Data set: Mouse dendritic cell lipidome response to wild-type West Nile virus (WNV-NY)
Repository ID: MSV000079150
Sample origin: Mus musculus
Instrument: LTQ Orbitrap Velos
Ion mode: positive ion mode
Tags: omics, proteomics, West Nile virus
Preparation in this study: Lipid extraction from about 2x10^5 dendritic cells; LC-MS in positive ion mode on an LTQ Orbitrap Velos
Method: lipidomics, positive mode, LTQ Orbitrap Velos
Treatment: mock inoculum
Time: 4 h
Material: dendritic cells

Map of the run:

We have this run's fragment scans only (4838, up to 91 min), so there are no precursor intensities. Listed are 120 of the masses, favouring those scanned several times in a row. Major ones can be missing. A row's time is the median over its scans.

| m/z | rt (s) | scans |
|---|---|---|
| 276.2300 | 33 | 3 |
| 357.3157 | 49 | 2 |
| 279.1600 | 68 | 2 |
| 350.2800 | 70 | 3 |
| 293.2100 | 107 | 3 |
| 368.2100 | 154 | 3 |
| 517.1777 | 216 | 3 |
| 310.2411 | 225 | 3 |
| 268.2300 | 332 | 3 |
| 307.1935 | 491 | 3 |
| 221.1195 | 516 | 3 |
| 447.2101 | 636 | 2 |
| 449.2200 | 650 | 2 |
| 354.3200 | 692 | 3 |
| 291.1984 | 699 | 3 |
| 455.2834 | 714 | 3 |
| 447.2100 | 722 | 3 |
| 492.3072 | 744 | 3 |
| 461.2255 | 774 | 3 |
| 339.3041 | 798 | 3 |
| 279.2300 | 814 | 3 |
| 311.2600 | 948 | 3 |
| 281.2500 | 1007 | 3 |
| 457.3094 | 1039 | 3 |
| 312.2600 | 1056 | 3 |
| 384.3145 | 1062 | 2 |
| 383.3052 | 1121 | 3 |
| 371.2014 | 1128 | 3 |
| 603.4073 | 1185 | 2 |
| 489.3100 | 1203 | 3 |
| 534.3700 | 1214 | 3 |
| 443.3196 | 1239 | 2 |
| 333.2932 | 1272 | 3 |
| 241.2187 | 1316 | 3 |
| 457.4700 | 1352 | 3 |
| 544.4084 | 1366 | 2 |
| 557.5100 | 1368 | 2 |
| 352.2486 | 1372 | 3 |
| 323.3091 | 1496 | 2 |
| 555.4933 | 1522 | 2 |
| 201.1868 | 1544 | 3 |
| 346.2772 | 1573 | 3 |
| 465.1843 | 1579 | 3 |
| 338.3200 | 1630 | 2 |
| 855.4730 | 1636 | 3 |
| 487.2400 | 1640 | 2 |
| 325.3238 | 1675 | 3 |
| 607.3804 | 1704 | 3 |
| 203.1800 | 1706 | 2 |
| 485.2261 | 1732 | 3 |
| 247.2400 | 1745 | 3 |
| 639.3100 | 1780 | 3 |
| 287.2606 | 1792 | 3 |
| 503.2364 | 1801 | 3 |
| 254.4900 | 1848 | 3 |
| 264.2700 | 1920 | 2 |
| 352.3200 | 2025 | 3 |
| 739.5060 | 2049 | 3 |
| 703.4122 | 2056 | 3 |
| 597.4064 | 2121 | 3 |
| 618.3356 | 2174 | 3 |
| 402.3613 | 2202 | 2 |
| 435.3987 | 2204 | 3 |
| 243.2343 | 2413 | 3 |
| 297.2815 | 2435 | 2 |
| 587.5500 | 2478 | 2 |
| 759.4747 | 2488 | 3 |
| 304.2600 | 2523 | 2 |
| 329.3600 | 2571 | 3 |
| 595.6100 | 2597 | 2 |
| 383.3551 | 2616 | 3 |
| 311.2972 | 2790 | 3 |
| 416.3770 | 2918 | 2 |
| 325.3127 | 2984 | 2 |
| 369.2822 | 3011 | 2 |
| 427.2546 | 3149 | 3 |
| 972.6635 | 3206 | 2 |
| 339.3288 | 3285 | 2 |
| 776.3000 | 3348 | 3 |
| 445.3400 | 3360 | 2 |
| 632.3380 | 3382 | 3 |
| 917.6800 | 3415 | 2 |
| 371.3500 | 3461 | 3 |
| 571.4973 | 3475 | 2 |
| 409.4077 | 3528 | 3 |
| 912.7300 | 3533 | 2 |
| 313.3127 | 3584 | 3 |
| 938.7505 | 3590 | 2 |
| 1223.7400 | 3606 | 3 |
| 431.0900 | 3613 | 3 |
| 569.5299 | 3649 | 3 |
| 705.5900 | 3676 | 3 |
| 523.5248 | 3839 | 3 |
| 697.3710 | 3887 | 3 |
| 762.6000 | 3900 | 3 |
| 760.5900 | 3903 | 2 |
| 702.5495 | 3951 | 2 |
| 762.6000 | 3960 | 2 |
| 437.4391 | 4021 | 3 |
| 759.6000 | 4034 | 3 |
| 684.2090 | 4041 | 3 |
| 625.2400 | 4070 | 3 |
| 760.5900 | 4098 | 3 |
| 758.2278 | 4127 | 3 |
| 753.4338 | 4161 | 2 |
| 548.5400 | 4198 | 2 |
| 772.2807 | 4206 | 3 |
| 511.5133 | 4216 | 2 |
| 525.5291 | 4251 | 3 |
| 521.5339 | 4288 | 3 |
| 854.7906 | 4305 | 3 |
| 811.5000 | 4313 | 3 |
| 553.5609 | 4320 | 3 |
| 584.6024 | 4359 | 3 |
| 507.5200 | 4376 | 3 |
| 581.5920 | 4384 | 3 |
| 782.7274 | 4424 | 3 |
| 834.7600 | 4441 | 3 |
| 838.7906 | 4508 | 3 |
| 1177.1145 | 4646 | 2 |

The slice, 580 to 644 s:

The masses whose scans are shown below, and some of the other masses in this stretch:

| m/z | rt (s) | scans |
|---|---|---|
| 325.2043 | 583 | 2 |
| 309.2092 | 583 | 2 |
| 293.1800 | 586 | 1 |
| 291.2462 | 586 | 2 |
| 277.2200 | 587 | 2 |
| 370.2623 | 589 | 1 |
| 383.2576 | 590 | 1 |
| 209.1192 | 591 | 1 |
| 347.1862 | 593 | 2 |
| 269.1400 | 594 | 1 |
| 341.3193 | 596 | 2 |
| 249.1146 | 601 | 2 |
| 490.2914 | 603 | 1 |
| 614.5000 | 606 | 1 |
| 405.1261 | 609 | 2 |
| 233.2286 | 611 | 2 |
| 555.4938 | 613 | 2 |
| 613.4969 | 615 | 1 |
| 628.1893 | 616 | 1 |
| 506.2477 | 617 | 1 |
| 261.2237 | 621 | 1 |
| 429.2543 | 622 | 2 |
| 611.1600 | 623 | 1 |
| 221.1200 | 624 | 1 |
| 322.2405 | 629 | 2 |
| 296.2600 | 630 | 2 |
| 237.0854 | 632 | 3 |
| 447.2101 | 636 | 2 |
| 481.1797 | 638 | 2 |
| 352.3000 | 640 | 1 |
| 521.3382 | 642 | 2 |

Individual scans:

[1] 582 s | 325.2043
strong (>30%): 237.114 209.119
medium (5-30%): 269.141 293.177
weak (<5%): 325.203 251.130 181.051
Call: Ion C18H29O5+, likely [M+H]+ of C18H28O5; structure open. (p = 0.82).
Fragment ions: m/z 325.203 C18H29O5+ (precursor); m/z 293.177 C17H25O4+ (CH4O lost); m/z 269.141 C14H21O5+ (C4H8 lost); m/z 237.114 C13H17O4+ (C5H12O lost); m/z 209.119 C12H17O3+ (C6H12O2 lost)

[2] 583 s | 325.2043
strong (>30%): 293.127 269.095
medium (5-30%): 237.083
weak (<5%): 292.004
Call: Ion formula probably C18H29O5+. A better scan would help confirm this. Much of the strong signal is not assigned to this ion.

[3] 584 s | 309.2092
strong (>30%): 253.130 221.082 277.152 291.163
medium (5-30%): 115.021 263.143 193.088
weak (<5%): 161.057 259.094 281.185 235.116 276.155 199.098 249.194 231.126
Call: Ion formula C18H29O4+; adduct and structure open. A better scan would help confirm this. Much of the strong signal is not assigned to this ion.

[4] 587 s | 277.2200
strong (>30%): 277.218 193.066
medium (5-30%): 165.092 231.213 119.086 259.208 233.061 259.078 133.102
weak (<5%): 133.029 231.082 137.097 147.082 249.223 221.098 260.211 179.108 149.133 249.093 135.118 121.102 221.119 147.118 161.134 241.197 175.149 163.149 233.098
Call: Ion formula probably C18H29O2+. (p = 0.80).
Fragment ions: m/z 277.218 C18H29O2+ (precursor); m/z 259.208 C18H27O+ (H2O lost); m/z 249.223 C17H29O+ (CO lost); m/z 241.197 C18H25+ (2 H2O lost); m/z 231.213 C17H27+ (CH2O2 lost); m/z 179.108 C11H15O2+ (C7H14 lost); m/z 175.149 C13H19+ (C5H10O2 lost); m/z 165.092 C10H13O2+ (C8H16 lost); m/z 163.149 C12H19+ (C6H10O2 lost); m/z 161.134 C12H17+ (C6H12O2 lost); m/z 149.133 C11H17+ (C7H12O2 lost); m/z 147.118 C11H15+ (C7H14O2 lost); m/z 147.082 C10H11O+ (C8H18O lost); m/z 137.097 C9H13O+ (C9H16O lost); m/z 135.118 C10H15+ (C8H14O2 lost); m/z 133.102 C10H13+ (C8H16O2 lost); m/z 121.102 C9H13+ (C9H16O2 lost); m/z 119.086 C9H11+ (C9H18O2 lost)

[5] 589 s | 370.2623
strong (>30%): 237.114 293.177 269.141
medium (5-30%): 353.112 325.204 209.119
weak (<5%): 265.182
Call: Ion formula probably C20H36NO5+. The call may need more than this one scan.

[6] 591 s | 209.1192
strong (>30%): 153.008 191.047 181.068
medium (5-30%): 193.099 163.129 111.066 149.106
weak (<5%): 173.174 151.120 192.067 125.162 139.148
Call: Ion formula probably C12H17O3+. Possibly formed in the source. Much of the strong signal is not assigned to this ion.

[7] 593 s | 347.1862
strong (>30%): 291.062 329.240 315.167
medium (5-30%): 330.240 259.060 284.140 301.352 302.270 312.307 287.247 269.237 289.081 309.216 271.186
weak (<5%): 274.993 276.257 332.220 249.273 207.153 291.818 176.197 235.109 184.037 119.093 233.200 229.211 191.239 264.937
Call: Ion formula probably C18H28NaO5+. This ion alone may not settle the call.

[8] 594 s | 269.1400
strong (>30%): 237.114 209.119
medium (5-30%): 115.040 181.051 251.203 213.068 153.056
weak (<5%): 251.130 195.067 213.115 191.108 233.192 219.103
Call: Mass differences fit CH4O to 237.114, C2H4O2 to 209.119. Ranked ion formulas (unconfirmed): C14H21O5+, score 0.84. Assuming C14H21O5+: assigned product ions: 251.130 C14H19O4+, 237.114 C13H17O4+, 209.119 C12H17O3+, 181.051 C9H9O4+, 153.056 C8H9O3+, 115.040 C5H7O3+.

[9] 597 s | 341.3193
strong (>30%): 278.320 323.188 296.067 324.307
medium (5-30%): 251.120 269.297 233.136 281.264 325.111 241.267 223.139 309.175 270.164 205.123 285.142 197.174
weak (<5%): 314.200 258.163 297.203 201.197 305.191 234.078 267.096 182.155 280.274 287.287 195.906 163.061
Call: Ion formula probably C20H41N2O2+. Much of the strong signal is not assigned to this ion.

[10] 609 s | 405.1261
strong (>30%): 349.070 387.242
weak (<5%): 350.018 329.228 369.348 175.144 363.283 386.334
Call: Ion formula probably C18H21N4O5S+.

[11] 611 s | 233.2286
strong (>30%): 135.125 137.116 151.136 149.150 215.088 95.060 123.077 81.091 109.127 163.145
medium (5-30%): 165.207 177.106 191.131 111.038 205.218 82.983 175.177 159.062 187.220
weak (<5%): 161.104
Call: Ion formula C17H29+; adduct and structure open. A better scan would help confirm this. Much of the strong signal is not assigned to this ion.

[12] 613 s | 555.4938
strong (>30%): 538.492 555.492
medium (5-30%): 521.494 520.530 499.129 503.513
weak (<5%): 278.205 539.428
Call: Ranked ion formulas (unconfirmed): C36H63N2O2+, score 0.17.

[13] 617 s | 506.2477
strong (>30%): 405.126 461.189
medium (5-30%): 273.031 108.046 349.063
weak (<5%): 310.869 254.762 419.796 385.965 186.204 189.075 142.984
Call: Mass differences fit C2H7N to 461.189. Low-mass fragments fit 108.046 C6H6NO+.

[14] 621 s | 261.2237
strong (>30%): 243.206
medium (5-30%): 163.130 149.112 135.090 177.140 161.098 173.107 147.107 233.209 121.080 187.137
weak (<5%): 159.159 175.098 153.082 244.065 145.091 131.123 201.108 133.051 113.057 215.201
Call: Ion formula C18H29O+; adduct and structure open. A better scan would help confirm this. Much of the strong signal is not assigned to this ion.

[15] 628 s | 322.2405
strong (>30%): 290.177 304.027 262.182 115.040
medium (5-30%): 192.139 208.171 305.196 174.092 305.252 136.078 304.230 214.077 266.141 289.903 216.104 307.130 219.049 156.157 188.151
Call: Ion formula probably C19H32NO3+. A better scan would help confirm this.

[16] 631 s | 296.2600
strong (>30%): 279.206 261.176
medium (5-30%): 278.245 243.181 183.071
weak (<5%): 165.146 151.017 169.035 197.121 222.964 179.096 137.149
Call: Ion formula C18H34NO2+; adduct and structure open. A better scan would help confirm this. Much of the strong signal is not assigned to this ion.

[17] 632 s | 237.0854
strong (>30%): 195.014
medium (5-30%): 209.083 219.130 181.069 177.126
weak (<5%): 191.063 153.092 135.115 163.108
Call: Probably not a sample metabolite as such: calcium adduct ion, CaC8H21O3S+. A better scan would help confirm this. (p = 0.91)

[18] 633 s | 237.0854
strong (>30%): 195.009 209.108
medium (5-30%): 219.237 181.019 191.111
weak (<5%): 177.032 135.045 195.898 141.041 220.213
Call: Probably not a sample metabolite as such: calcium adduct ion, CaC8H21O3S+. A better scan would help confirm this. (p = 0.91)

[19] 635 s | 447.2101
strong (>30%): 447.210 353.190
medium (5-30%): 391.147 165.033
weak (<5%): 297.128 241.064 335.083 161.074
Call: Mass differences fit C4H8 to 391.147. Ranked ion formulas (unconfirmed): C21H37O6P2+, score 0.40.

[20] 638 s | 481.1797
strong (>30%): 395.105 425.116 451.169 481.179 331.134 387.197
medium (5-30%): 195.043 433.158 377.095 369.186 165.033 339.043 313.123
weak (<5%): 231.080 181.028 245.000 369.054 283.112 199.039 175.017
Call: Mass differences fit CH2O to 451.169, C4H8 to 425.116. Ranked ion formulas (unconfirmed): C20H35O9P2+, score 0.24.

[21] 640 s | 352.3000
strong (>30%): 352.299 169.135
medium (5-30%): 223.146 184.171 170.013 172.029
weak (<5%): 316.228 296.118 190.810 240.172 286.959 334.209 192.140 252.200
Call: Ranked ion formulas (unconfirmed): C20H38N3O2+, score 0.11.

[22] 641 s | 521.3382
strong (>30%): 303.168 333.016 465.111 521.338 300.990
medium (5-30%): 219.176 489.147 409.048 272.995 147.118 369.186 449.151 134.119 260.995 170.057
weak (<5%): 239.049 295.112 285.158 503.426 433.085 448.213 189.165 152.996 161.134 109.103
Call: Low-mass fragments fit 170.057 C6H8N3O3+, 147.118 C11H15+, 134.119 C6H16NO2+.

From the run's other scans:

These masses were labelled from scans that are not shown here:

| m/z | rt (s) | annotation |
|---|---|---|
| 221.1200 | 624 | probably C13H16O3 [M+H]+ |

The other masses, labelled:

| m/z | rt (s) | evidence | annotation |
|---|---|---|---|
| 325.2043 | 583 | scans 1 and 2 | probably C18H28O5 [M+H]+ |
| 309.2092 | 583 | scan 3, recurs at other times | probably C18H29O4+ (the spectrum may be mixed) (perhaps background, or a peak's tail) |
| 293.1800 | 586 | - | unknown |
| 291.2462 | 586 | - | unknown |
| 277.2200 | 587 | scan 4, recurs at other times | tentatively C18H29O2+ (perhaps background, or a peak's tail) |
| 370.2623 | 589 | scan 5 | tentatively C20H36NO5+ |
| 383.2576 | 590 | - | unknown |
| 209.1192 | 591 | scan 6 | tentatively C12H17O3+ (the spectrum may be mixed) |
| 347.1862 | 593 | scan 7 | tentatively C18H28NaO5+ |
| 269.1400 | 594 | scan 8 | unknown |
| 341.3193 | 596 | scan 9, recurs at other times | tentatively C20H41N2O2+ (the spectrum may be mixed) (perhaps background, or a peak's tail) |
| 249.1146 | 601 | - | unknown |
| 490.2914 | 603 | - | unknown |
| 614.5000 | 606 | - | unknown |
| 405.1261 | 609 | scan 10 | tentatively C18H21N4O5S+ |
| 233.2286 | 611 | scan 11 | probably C17H29+ (the spectrum may be mixed) |
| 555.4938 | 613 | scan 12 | unknown |
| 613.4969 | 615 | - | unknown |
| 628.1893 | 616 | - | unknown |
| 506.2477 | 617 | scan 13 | unknown |
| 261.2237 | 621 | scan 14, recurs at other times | probably C18H29O+ (the spectrum may be mixed) (perhaps background, or a peak's tail) |
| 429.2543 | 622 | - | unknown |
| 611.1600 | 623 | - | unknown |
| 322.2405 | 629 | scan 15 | tentatively C19H32NO3+ |
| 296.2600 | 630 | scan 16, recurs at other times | probably C18H34NO2+ (the spectrum may be mixed) (perhaps background, or a peak's tail) |
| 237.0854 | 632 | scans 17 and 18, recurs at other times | probably a calcium adduct ion (perhaps background, or a peak's tail) |
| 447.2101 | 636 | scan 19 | unknown |
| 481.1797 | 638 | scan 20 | unknown |
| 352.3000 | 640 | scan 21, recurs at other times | unknown (perhaps background, or a peak's tail) |
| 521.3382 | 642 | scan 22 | unknown |